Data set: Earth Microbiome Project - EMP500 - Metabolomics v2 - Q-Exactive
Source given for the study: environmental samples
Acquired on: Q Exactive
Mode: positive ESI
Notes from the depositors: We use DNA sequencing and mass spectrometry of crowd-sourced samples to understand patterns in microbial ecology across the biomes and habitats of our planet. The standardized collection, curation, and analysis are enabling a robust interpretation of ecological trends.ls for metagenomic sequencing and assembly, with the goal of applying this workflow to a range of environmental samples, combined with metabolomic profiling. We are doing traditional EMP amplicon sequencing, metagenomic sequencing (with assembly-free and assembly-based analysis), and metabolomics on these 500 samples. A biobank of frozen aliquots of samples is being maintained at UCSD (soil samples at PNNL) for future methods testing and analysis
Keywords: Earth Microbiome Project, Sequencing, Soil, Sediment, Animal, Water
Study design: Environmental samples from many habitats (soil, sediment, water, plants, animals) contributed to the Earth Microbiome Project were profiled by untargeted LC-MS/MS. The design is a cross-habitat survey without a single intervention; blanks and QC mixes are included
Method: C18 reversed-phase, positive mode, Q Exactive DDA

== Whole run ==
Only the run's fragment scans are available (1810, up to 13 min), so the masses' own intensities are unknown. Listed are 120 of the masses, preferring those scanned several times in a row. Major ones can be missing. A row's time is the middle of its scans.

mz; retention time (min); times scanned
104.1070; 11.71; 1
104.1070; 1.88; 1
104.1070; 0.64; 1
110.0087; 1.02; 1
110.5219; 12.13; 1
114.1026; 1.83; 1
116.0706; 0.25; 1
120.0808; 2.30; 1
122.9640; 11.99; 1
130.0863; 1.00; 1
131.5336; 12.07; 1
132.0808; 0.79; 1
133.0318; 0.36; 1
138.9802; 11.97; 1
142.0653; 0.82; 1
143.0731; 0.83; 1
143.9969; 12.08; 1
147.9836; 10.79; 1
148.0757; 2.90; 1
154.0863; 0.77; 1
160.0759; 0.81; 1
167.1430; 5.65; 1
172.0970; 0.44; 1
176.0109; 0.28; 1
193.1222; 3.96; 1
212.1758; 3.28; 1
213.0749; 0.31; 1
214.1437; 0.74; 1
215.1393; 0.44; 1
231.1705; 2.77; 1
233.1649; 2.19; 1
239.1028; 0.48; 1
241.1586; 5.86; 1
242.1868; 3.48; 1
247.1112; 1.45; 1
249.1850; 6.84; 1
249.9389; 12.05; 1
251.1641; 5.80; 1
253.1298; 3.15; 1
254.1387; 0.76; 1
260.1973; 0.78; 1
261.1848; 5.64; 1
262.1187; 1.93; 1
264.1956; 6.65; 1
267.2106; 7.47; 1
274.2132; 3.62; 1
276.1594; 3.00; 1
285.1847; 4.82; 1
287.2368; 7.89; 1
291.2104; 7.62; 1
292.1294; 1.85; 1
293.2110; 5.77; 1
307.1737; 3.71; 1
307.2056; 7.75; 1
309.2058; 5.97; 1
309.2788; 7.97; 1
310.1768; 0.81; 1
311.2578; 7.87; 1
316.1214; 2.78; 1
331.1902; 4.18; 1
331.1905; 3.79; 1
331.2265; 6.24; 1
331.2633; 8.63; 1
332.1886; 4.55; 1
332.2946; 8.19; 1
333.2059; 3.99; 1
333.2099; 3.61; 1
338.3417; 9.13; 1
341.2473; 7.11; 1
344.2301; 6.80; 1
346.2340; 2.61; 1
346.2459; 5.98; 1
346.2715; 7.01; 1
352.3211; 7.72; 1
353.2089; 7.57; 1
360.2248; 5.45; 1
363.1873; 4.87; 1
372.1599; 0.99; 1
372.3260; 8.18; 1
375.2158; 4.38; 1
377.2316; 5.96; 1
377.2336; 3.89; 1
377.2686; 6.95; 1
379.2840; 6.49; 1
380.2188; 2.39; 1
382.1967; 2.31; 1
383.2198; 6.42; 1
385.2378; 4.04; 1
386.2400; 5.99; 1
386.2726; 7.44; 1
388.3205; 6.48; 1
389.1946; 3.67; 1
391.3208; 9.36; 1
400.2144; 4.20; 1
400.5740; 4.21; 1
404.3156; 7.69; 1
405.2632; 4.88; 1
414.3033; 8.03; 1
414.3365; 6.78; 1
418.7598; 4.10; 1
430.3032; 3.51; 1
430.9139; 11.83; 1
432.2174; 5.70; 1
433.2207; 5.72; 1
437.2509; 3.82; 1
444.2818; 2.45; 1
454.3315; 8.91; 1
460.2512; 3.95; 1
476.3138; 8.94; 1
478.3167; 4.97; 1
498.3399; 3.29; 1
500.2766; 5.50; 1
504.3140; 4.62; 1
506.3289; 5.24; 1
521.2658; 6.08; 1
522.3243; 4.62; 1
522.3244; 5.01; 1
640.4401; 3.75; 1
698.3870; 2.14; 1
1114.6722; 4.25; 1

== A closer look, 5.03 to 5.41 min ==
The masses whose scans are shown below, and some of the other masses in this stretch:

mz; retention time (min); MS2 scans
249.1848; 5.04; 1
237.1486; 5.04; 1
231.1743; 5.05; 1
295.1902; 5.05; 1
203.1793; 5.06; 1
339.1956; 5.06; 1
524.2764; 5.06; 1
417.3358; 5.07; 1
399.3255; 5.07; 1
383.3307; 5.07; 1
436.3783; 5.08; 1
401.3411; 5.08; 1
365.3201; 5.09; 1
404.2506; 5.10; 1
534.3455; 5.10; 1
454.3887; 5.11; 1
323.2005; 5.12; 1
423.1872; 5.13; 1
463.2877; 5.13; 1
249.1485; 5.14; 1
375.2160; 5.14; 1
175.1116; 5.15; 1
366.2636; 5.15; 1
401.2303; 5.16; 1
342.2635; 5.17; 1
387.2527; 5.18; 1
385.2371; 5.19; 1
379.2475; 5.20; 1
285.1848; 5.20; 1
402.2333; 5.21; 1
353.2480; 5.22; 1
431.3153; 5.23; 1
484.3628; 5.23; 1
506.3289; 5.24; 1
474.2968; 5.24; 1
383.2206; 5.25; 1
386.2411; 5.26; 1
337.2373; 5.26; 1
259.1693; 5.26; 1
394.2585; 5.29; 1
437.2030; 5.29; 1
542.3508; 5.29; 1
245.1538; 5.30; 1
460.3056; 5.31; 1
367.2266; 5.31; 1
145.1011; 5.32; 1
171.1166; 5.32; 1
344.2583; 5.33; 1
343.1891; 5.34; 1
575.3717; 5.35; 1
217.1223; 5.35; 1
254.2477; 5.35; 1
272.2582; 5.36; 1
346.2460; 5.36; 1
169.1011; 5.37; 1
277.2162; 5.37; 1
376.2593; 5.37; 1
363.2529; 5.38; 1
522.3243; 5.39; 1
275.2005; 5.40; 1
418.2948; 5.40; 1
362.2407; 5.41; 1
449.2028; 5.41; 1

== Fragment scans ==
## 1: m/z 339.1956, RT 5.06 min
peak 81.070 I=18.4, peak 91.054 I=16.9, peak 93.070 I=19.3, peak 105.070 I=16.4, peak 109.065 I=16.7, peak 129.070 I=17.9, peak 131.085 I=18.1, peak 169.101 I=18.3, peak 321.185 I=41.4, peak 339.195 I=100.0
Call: Composition C22H27O3+; not identified further. Confidence 1.00.
Peak formulas, by exact mass:
- 81.070: C6H9+
- 91.054: C7H7+
- 93.070: C7H9+
- 105.070: C8H9+
- 109.065: C7H9O+
- 129.070: C10H9+
- 131.085: C10H11+
- 169.101: C13H13+
- 321.185: C22H25O2+ (H2O lost)
- 339.195: C22H27O3+ (precursor)

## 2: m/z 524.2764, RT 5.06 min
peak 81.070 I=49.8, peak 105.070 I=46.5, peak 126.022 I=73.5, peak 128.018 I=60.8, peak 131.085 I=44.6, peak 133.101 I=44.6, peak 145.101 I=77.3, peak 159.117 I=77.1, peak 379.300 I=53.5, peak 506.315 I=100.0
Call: Low-mass fragments fit 159.117 C12H15+, 145.101 C11H13+, 133.101 C10H13+, 131.085 C10H11+, 105.070 C8H9+, 81.070 C6H9+. Formula: undetermined. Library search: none.

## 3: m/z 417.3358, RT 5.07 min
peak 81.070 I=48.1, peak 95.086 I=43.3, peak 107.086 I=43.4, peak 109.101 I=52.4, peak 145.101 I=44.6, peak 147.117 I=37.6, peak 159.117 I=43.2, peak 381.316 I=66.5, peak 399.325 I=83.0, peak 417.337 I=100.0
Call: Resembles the [M+H]+ spectrum of 9-acetyl-17-hydroxy-10,14-dimethyl-20-oxahexacyclo[11.9.0.0<2,10>.0<4,9>.0<14, 19>.0<19,21>]docosane (CC(=O)C12CCCCC1CC1C3CC4OC45CC(O)CCC5(C)C3CCC12C, m/z 387.2894); the precursor differs by +C2H6. Likely C27H44O3, observed as [M+H]+. The formula is firmer than the structure.
Peak formulas, by exact mass:
- 81.070: C6H9+
- 95.086: C7H11+
- 107.086: C8H11+
- 109.101: C8H13+
- 145.101: C11H13+
- 147.117: C11H15+
- 159.117: C12H15+
- 381.316: C27H41O+ (2 H2O lost)
- 399.325: C27H43O2+ (H2O lost)
- 417.337: C27H45O3+ (precursor)

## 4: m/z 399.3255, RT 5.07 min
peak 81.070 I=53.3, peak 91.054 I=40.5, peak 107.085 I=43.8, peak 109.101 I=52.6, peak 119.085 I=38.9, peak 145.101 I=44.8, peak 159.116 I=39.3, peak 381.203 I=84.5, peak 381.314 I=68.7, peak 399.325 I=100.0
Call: Comes out with scan 3, and the two masses fit one molecule, C27H44O3, as [M+H]+ there and [M+H-H2O]+ here. The ion is then C27H43O2+.
Possible structures (probability):
- 24% C=C1CCC(O)CC1=CC=C1CCCC2(C)C1CCC2C(C)C=CCC(C)(C)O as [M+H]+
- 10% Secalciferol, C=C1CCC(O)CC1=CC=C1CCCC2(C)C1CCC2C(C)CCC(O)C(C)(C)O as [M+H-H2O]+
- 7% 9,10-seco-5,7,10(19),22-cholestatetraene-1,3-diol, C=C1C(=CC=C2CCCC3(C)C2CCC3C(C)C=CCC(C)C)CC(O)CC1O as [M+H]+
- 6% Calcitriol, C=C1C(=CC=C2CCCC3(C)C2CCC3C(C)CCCC(C)(C)O)CC(O)CC1O as [M+H-H2O]+
- 4% C=C1CCC(O)CC1=CC=C1CCCC2(C)C1CCC2C(CO)CCCC(C)(C)O as [M+H-H2O]+
- 49% none of these
Peak formulas, by exact mass:
- 81.070: C6H9+
- 91.054: C7H7+
- 107.085: C8H11+
- 109.101: C8H13+
- 119.085: C9H11+
- 145.101: C11H13+
- 159.116: C12H15+
- 381.314: C27H41O+ (H2O lost)
- 399.325: C27H43O2+ (precursor)

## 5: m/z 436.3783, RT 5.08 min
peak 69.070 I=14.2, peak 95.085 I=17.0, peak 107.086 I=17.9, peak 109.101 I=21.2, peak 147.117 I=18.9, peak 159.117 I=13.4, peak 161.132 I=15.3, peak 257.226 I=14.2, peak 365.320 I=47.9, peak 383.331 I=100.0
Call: Composition C27H50NO3+; not identified further. Confidence 1.00. Class: Steroids and steroid derivatives.
Possible structures for C27H46O3 [M+NH4]+ (probability):
- 16% CC(C)=CCCC(C)C1CCC2C3C(O)CC4CC(O)CCC4(C)C3CC(O)C12C
- 84% none of these
Peak formulas, by exact mass:
- 69.070: C5H9+
- 95.085: C7H11+
- 107.086: C8H11+
- 109.101: C8H13+
- 147.117: C11H15+
- 159.117: C12H15+
- 161.132: C12H17+
- 365.320: C27H41+
- 383.331: C27H43O+ (2 H2O + NH3 lost)

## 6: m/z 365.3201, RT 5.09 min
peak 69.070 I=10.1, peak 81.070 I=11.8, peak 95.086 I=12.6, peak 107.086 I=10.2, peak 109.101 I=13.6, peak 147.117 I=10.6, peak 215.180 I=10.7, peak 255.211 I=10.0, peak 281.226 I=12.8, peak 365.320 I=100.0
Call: Best ion formula, uncertain: C27H41+. Confidence 0.90. Class: Steroids and steroid derivatives.
Peak formulas, by exact mass:
- 69.070: C5H9+
- 81.070: C6H9+
- 95.086: C7H11+
- 107.086: C8H11+
- 109.101: C8H13+
- 147.117: C11H15+
- 215.180: C16H23+
- 255.211: C19H27+
- 281.226: C21H29+ (C6H12 lost)
- 365.320: C27H41+ (precursor)

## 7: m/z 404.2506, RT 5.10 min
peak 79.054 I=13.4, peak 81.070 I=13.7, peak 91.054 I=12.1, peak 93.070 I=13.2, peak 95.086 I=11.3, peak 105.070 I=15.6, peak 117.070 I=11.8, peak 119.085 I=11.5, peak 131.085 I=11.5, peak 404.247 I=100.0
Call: Low-mass fragments fit 131.085 C10H11+, 119.085 C9H11+, 117.070 C9H9+, 105.070 C8H9+, 95.086 C7H11+, 93.070 C7H9+, 91.054 C7H7+, 81.070 C6H9+, 79.054 C6H7+. Formula: undetermined. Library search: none.

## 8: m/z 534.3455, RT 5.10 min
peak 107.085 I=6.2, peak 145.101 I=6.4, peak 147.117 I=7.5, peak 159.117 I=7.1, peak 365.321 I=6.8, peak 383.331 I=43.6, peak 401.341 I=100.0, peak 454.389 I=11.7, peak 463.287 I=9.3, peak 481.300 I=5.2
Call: C27H52NO7S+; most likely C27H48O7S as [M+NH4]+. No structure assigned.

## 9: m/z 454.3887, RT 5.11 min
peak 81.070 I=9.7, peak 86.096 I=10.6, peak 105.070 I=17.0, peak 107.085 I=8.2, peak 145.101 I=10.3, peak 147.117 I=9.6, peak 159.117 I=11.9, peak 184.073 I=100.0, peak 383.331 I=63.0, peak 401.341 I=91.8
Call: Low-mass fragments fit 159.117 C12H15+, 147.117 C11H15+, 145.101 C11H13+, 107.085 C8H11+, 105.070 C8H9+, 86.096 C5H12N+, 81.070 C6H9+. Formula: undetermined. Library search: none.

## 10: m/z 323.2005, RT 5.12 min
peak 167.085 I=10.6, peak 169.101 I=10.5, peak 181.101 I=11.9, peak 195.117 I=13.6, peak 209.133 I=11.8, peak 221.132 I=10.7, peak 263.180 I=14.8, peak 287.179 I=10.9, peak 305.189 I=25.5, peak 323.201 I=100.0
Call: Composition C22H27O2+; not identified further. Confidence 1.00.
Peak formulas, by exact mass:
- 167.085: C13H11+
- 169.101: C13H13+
- 181.101: C14H13+
- 195.117: C15H15+
- 209.133: C16H17+
- 221.132: C17H17+
- 263.180: C20H23+ (C2H4O2 lost)
- 287.179: C22H23+ (2 H2O lost)
- 305.189: C22H25O+ (H2O lost)
- 323.201: C22H27O2+ (precursor)

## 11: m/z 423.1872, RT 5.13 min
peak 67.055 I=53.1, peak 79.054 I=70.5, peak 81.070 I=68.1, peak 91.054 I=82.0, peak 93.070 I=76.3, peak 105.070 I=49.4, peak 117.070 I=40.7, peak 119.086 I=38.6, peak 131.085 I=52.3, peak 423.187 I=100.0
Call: Low-mass fragments fit 131.085 C10H11+, 119.086 C9H11+, 117.070 C9H9+, 105.070 C8H9+, 93.070 C7H9+, 91.054 C7H7+, 81.070 C6H9+, 79.054 C6H7+, 67.055 C5H7+. Formula: undetermined. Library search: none.

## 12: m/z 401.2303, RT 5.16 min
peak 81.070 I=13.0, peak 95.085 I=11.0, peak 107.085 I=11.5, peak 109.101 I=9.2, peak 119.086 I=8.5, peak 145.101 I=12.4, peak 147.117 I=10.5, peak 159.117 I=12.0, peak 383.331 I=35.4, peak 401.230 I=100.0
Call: Low-mass fragments fit 159.117 C12H15+, 147.117 C11H15+, 145.101 C11H13+, 119.086 C9H11+, 109.101 C8H13+, 107.085 C8H11+, 95.085 C7H11+, 81.070 C6H9+. Formula: undetermined. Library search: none.

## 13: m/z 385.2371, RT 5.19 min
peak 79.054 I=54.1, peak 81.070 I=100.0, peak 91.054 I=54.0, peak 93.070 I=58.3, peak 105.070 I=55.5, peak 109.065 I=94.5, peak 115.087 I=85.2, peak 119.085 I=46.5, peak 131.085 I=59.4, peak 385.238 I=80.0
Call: Low-mass fragments fit 131.085 C10H11+, 119.085 C9H11+, 115.087 C5H11N2O+, 109.065 C7H9O+, 105.070 C8H9+, 93.070 C7H9+, 91.054 C7H7+, 81.070 C6H9+, 79.054 C6H7+. Formula: undetermined. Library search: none.

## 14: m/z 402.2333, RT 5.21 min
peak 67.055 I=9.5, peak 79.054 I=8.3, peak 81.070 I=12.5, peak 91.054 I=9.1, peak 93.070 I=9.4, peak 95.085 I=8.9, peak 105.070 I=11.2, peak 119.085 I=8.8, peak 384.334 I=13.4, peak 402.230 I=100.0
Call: Low-mass fragments fit 119.085 C9H11+, 105.070 C8H9+, 95.085 C7H11+, 93.070 C7H9+, 91.054 C7H7+, 81.070 C6H9+, 79.054 C6H7+, 67.055 C5H7+. Formula: undetermined. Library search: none.

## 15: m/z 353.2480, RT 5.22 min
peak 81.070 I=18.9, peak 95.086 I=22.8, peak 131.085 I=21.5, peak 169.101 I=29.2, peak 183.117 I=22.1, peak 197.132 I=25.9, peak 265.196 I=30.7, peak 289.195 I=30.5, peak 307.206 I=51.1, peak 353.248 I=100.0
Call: Composition C24H33O2+; not identified further. Confidence 0.99.
Peak formulas, by exact mass:
- 81.070: C6H9+
- 95.086: C7H11+
- 131.085: C10H11+
- 169.101: C13H13+
- 183.117: C14H15+
- 197.132: C15H17+
- 265.196: C20H25+ (C4H8O2 lost)
- 289.195: C22H25+
- 307.206: C22H27O+ (C2H6O lost)
- 353.248: C24H33O2+ (precursor)

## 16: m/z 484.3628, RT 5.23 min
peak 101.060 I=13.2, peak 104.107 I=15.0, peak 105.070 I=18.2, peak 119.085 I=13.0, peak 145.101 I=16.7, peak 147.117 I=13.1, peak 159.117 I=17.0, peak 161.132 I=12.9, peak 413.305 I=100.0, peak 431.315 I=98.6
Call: Composition C27H50NO6+; not identified further. Confidence 1.00. Class: Steroids and steroid derivatives.
Peak formulas, by exact mass:
- 101.060: C5H9O2+
- 105.070: C8H9+
- 119.085: C9H11+
- 145.101: C11H13+
- 147.117: C11H15+
- 159.117: C12H15+
- 161.132: C12H17+
- 413.305: C27H41O3+
- 431.315: C27H43O4+ (2 H2O + NH3 lost)

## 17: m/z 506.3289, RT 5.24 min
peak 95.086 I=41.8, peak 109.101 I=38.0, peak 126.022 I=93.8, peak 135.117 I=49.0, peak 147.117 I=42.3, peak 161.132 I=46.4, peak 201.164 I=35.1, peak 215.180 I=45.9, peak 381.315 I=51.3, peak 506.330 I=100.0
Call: Composition C29H48NO4S+; not identified further. Confidence 0.98. Class: Steroids and steroid derivatives.
Peak formulas, by exact mass:
- 95.086: C7H11+
- 109.101: C8H13+
- 126.022: C2H8NO3S+
- 135.117: C10H15+
- 147.117: C11H15+
- 161.132: C12H17+
- 201.164: C15H21+
- 215.180: C16H23+
- 381.315: C27H41O+
- 506.330: C29H48NO4S+ (precursor)

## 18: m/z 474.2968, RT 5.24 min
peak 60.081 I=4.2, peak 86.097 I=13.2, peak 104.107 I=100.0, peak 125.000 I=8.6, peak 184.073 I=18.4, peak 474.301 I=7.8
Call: Best ion formula, uncertain: C24H45NO6P+. Confidence 0.74. Class: Glycerophospholipids.
Peak formulas, by exact mass:
- 60.081: C3H10N+
- 86.097: C5H12N+
- 104.107: C5H14NO+
- 125.000: C2H6O4P+
- 184.073: C5H15NO4P+
- 474.301: C24H45NO6P+ (precursor)

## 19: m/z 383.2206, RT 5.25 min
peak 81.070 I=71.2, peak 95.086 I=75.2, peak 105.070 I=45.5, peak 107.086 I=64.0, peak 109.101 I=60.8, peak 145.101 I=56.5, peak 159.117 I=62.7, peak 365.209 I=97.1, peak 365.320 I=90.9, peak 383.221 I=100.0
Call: Best ion formula, uncertain: C24H31O4+. Confidence 0.63.
Peak formulas, by exact mass:
- 81.070: C6H9+
- 95.086: C7H11+
- 105.070: C8H9+
- 107.086: C8H11+
- 109.101: C8H13+
- 145.101: C11H13+
- 159.117: C12H15+
- 383.221: C24H31O4+ (precursor)

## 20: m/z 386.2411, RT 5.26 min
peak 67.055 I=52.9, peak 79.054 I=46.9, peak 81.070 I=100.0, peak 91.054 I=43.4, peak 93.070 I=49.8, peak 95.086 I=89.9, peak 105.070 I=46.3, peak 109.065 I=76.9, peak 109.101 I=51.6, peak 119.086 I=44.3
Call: Low-mass fragments fit 119.086 C9H11+, 109.101 C8H13+, 109.065 C7H9O+, 105.070 C8H9+, 95.086 C7H11+, 93.070 C7H9+, 91.054 C7H7+, 81.070 C6H9+, 79.054 C6H7+, 67.055 C5H7+. Formula: undetermined. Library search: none.

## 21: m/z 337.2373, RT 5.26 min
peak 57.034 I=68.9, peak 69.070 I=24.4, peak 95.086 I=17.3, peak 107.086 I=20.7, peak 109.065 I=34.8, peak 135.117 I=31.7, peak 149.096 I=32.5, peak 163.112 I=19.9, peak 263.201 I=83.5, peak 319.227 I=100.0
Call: Composition C20H33O4+; not identified further. Confidence 1.00.
Peak formulas, by exact mass:
- 57.034: C3H5O+
- 69.070: C5H9+
- 95.086: C7H11+
- 107.086: C8H11+
- 109.065: C7H9O+
- 135.117: C10H15+
- 149.096: C10H13O+
- 163.112: C11H15O+
- 263.201: C17H27O2+ (C3H6O2 lost)
- 319.227: C20H31O3+ (H2O lost)

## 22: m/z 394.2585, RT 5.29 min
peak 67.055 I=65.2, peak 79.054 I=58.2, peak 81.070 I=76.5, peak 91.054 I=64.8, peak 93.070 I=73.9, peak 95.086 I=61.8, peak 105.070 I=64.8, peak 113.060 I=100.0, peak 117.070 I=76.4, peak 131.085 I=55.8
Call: C22H36NO5+; most likely C22H32O5 as [M+NH4]+. No structure assigned. Confidence 0.95.
Peak formulas, by exact mass:
- 67.055: C5H7+
- 79.054: C6H7+
- 81.070: C6H9+
- 91.054: C7H7+
- 93.070: C7H9+
- 95.086: C7H11+
- 105.070: C8H9+
- 113.060: C6H9O2+
- 117.070: C9H9+
- 131.085: C10H11+

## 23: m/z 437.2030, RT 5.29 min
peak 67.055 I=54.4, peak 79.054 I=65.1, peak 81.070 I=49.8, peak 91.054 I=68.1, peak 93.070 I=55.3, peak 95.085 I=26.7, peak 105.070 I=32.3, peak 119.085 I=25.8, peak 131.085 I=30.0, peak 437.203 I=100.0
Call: Low-mass fragments fit 131.085 C10H11+, 119.085 C9H11+, 105.070 C8H9+, 95.085 C7H11+, 93.070 C7H9+, 91.054 C7H7+, 81.070 C6H9+, 79.054 C6H7+, 67.055 C5H7+. Formula candidates: C19H33O11+, score 0.36. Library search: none.

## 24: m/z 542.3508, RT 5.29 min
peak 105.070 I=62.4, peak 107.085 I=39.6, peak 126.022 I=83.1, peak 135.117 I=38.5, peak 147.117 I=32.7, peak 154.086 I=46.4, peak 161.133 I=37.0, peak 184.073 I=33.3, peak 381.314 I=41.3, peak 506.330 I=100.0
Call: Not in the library, but it fragments like Taurodeoxycholic acid (CC(CCC(=O)NCCS(=O)(=O)O)C1CCC2C3CCC4CC(O)CCC4(C)C3CC(O)C12C) offset by +42.0470 = +C3H6. Likely C29H51NO6S, observed as [M+H]+. The formula is firmer than the structure.
Peak formulas, by exact mass:
- 105.070: C8H9+
- 107.085: C8H11+
- 126.022: C2H8NO3S+
- 135.117: C10H15+
- 147.117: C11H15+
- 161.133: C12H17+
- 506.330: C29H48NO4S+ (2 H2O lost)

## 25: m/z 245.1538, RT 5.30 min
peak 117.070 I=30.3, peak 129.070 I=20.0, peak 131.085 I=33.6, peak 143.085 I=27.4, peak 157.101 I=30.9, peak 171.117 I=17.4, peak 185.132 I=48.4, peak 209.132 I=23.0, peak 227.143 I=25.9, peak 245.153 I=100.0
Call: Mass differences fit H2O to 227.143, 2 H2O to 209.132, C2H4O2 to 185.132. Low-mass fragments fit 171.117 C13H15+, 157.101 C12H13+, 143.085 C11H11+, 131.085 C10H11+, 129.070 C10H9+, 117.070 C9H9+. Formula: undetermined. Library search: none.

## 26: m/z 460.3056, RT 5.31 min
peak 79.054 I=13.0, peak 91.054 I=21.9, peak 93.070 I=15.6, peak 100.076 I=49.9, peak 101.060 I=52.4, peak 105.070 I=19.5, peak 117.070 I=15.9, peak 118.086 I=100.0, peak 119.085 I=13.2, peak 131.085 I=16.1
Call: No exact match. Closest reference: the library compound, CC(CCC(=O)NCCCCC(=O)O)C1CCC2C3C(O)CC4CC(O)CCC4(C)C3CC(O)C12C ([M+H-H2O]+ 490.3527), shifted by -30.0470 (-C2H6). Ion formula C27H42NO5+. Treat the relationship as a lead only.
Peak formulas, by exact mass:
- 79.054: C6H7+
- 91.054: C7H7+
- 93.070: C7H9+
- 100.076: C5H10NO+
- 101.060: C5H9O2+
- 105.070: C8H9+
- 117.070: C9H9+
- 118.086: C5H12NO2+
- 119.085: C9H11+
- 131.085: C10H11+

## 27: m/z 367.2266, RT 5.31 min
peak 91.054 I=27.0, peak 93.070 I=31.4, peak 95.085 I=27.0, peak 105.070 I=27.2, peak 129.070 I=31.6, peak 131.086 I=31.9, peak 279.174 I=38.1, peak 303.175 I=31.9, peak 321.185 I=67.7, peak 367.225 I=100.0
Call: Composition C24H31O3+; not identified further. Confidence 0.99.
Peak formulas, by exact mass:
- 91.054: C7H7+
- 93.070: C7H9+
- 95.085: C7H11+
- 105.070: C8H9+
- 129.070: C10H9+
- 131.086: C10H11+
- 279.174: C20H23O+ (C4H8O2 lost)
- 303.175: C22H23O+
- 321.185: C22H25O2+ (C2H6O lost)
- 367.225: C24H31O3+ (precursor)

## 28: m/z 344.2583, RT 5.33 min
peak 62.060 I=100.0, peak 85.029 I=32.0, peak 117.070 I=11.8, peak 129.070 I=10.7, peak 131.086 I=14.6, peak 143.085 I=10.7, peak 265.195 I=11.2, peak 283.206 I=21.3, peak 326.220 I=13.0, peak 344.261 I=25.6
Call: N-acylethanolamine; NAE 20:6; C22H33NO2; [M+H]+.
Peak formulas, by exact mass:
- 62.060: C2H8NO+
- 85.029: C4H5O2+
- 117.070: C9H9+
- 129.070: C10H9+
- 131.086: C10H11+
- 143.085: C11H11+
- 265.195: C20H25+
- 283.206: C20H27O+ (C2H7NO lost)
- 344.261: C22H34NO2+ (precursor)

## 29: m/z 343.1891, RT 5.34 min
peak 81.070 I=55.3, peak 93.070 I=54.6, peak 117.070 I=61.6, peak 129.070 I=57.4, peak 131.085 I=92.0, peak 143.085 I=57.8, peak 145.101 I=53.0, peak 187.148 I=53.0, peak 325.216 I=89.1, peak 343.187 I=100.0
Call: Low-mass fragments fit 145.101 C11H13+, 143.085 C11H11+, 131.085 C10H11+, 129.070 C10H9+, 117.070 C9H9+, 93.070 C7H9+, 81.070 C6H9+. Formula: undetermined. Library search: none.

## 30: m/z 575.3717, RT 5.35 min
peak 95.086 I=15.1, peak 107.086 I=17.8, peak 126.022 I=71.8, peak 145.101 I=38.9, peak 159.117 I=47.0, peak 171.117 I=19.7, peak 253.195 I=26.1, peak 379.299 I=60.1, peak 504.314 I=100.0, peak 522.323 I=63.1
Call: [M+NH4]+ of C29H51NO7S; a weak lead is CC(CCCC(C)C1CCC2C3C(O)CC4CC(O)CCC4(C)C3CC(O)C12C)C(=O)NCCS(=O)(=O)O or something close to it. Confidence 0.52. Class: Steroids and steroid derivatives.
Possible structures for C29H51NO7S [M+NH4]+ (probability):
- 27% CC(CCCC(C)C1CCC2C3C(O)CC4CC(O)CCC4(C)C3CC(O)C12C)C(=O)NCCS(=O)(=O)O
- 3% CC(CCCC(C)C1CCC2C3C(O)CC4CC(O)CC(O)C4(C)C3CCC12C)C(=O)NCCS(=O)(=O)O
- 70% none of these
Peak formulas, by exact mass:
- 95.086: C7H11+
- 107.086: C8H11+
- 126.022: C2H8NO3S+
- 145.101: C11H13+
- 159.117: C12H15+
- 171.117: C13H15+
- 253.195: C19H25+
- 504.314: C29H46NO4S+
- 522.323: C29H48NO5S+ (2 H2O + NH3 lost)

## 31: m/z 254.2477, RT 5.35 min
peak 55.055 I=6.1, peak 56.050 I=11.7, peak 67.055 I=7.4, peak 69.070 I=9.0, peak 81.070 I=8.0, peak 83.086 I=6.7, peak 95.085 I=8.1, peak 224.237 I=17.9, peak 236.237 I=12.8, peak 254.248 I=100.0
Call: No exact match. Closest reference: SPB 18:1;O2 ([M+H-H2O]+ 282.2791), shifted by -28.0313 (-C2H4). That gives C16H32NO+. The scaffold is a hypothesis.
Peak formulas, by exact mass:
- 55.055: C4H7+
- 56.050: C3H6N+
- 67.055: C5H7+
- 69.070: C5H9+
- 81.070: C6H9+
- 83.086: C6H11+
- 95.085: C7H11+
- 224.237: C15H30N+ (CH2O lost)
- 236.237: C16H30N+ (H2O lost)
- 254.248: C16H32NO+ (precursor)

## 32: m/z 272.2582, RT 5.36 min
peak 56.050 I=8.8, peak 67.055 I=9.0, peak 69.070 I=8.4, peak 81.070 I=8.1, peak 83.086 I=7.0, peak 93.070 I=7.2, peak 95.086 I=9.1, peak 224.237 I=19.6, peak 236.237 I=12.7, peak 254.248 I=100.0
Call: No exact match. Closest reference: SPB 17:1;O2 ([M+H]+ 286.2741), shifted by -14.0157 (-CH2). That gives C16H33NO2 ([M+H]+). Treat the relationship as a lead only.
Peak formulas, by exact mass:
- 56.050: C3H6N+
- 67.055: C5H7+
- 69.070: C5H9+
- 81.070: C6H9+
- 83.086: C6H11+
- 93.070: C7H9+
- 95.086: C7H11+
- 224.237: C15H30N+ (CH4O2 lost)
- 236.237: C16H30N+ (2 H2O lost)
- 254.248: C16H32NO+ (H2O lost)

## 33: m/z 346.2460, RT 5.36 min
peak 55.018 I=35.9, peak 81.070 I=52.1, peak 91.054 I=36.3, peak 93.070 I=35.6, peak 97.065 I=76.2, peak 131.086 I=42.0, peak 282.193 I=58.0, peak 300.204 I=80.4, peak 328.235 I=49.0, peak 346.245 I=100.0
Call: Best ion formula, uncertain: C22H33O3+. The selected precursor is its M+1 isotope peak. Confidence 0.89.

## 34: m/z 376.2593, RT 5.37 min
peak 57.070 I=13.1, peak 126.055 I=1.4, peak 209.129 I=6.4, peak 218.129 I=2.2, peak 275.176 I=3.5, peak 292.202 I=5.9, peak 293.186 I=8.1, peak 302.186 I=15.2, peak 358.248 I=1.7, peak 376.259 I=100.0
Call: [M+H]+ of C21H33N3O3, probably CC(C)(C)C(=O)Nc1cc(NC(=O)C(C)(C)C)cc(NC(=O)C(C)(C)C)c1. Confidence 0.75. Class: Benzene and substituted derivatives.
Possible structures for C21H33N3O3 [M+H]+ (probability):
- 75% CC(C)(C)C(=O)Nc1cc(NC(=O)C(C)(C)C)cc(NC(=O)C(C)(C)C)c1
- 25% none of these
Peak formulas, by exact mass:
- 57.070: C4H9+ (*C(C)(C)C)
- 126.055: C6H8NO2+
- 209.129: C11H17N2O2+
- 218.129: C12H16N3O+
- 275.176: C16H23N2O2+ (*c1cc(NC(=O)C(C)(C)C)cc(NC(=O)C(C)(C)C)c1)
- 292.202: C16H26N3O2+ (*Nc1cc(NC(=O)C(C)(C)C)cc(NC(=O)C(C)(C)C)c1)
- 293.186: C16H25N2O3+ (C5H9N lost)
- 302.186: C17H24N3O2+ (C4H10O lost)
- 358.248: C21H32N3O2+ (H2O lost)
- 376.259: C21H34N3O3+ (precursor)

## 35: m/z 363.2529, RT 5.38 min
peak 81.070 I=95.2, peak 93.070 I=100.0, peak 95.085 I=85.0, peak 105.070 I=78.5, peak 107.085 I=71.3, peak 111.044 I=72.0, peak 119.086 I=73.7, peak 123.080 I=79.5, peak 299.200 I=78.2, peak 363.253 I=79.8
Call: Composition C22H35O4+; not identified further. Confidence 1.00.
Peak formulas, by exact mass:
- 81.070: C6H9+
- 93.070: C7H9+
- 95.085: C7H11+
- 105.070: C8H9+
- 107.085: C8H11+
- 111.044: C6H7O2+
- 119.086: C9H11+
- 123.080: C8H11O+
- 299.200: C20H27O2+
- 363.253: C22H35O4+ (precursor)

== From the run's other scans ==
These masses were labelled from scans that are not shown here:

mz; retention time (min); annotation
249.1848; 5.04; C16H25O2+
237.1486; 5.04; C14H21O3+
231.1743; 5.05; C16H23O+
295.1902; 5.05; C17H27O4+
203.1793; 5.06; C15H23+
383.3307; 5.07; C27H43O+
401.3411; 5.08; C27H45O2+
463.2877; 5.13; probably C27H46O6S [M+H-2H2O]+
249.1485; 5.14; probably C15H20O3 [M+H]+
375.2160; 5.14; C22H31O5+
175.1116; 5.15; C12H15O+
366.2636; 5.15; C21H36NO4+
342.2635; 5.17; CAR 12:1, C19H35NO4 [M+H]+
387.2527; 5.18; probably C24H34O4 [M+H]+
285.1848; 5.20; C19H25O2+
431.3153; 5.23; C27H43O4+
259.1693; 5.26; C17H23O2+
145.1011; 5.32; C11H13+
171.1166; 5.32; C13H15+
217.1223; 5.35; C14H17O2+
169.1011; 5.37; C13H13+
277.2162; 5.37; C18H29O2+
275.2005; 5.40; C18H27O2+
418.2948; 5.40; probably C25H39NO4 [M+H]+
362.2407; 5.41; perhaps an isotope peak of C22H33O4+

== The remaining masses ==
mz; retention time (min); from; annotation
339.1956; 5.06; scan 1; C22H27O3+
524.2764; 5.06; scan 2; no label
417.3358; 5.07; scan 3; probably C27H44O3 [M+H]+
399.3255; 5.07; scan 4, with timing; probably [M+H-H2O]+ of the molecule that gives 417.3358 (C27H44O3)
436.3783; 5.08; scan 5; C27H50NO3+
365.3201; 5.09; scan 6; tentatively C27H41+
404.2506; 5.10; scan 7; no label
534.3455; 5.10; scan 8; probably C27H48O7S [M+NH4]+
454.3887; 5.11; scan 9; no label
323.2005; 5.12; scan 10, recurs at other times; C22H27O2+ (perhaps background, or a peak's tail)
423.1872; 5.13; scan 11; no label
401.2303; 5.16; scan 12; no label
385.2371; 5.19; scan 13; no label
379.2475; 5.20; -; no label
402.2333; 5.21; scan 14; no label
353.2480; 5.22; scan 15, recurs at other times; C24H33O2+ (perhaps background, or a peak's tail)
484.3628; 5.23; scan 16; C27H50NO6+
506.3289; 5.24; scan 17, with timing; probably [M+H-2H2O]+ of the molecule that gives 542.3508 (C29H51NO6S)
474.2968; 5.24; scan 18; tentatively C24H45NO6P+
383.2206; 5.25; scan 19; tentatively C24H31O4+
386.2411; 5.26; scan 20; no label
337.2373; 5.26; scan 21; C20H33O4+
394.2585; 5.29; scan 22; probably C22H32O5 [M+NH4]+
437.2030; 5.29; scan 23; no label
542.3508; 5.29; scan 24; probably C29H51NO6S [M+H]+
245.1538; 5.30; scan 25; no label
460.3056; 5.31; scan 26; C27H42NO5+
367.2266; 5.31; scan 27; C24H31O3+
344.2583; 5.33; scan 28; NAE 20:6, C22H33NO2 [M+H]+
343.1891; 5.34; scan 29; no label
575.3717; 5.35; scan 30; tentatively CC(CCCC(C)C1CCC2C3C(O)CC4CC(O)CCC4(C)C3CC(O)C12C)C(=O)NCCS(=O)(=O)O or an isomer, C29H51NO7S [M+NH4]+
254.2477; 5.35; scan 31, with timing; probably [M+H-H2O]+ of the molecule that gives 272.2582 (C16H33NO2)
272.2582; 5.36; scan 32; probably C16H33NO2 [M+H]+
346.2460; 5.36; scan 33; perhaps an isotope peak of C22H33O3+
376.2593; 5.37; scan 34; likely CC(C)(C)C(=O)Nc1cc(NC(=O)C(C)(C)C)cc(NC(=O)C(C)(C)C)c1, C21H33N3O3 [M+H]+, usually a lab contaminant
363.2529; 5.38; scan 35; C22H35O4+
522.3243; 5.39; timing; probably [M+H-2H2O]+ of the molecule that gives 575.3717 (C29H51NO7S)
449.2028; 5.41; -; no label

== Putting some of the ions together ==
- At 5.07 min, 2 masses probably come from one molecule, C27H44O3: 417.3358 [M+H]+ and 399.3255 [M+H-H2O]+.
- At 5.29 min, 2 masses probably come from one molecule, C29H51NO6S: 542.3508 [M+H]+ and 506.3289 [M+H-2H2O]+.
- At 5.35 min, 2 masses probably come from one molecule, tentatively CC(CCCC(C)C1CCC2C3C(O)CC4CC(O)CCC4(C)C3CC(O)C12C)C(=O)NCCS(=O)(=O)O or an isomer (C29H51NO7S): 575.3717 [M+NH4]+ and 522.3243 [M+H-2H2O]+.
- At 5.36 min, 2 masses probably come from one molecule, C16H33NO2: 272.2582 [M+H]+ and 254.2477 [M+H-H2O]+.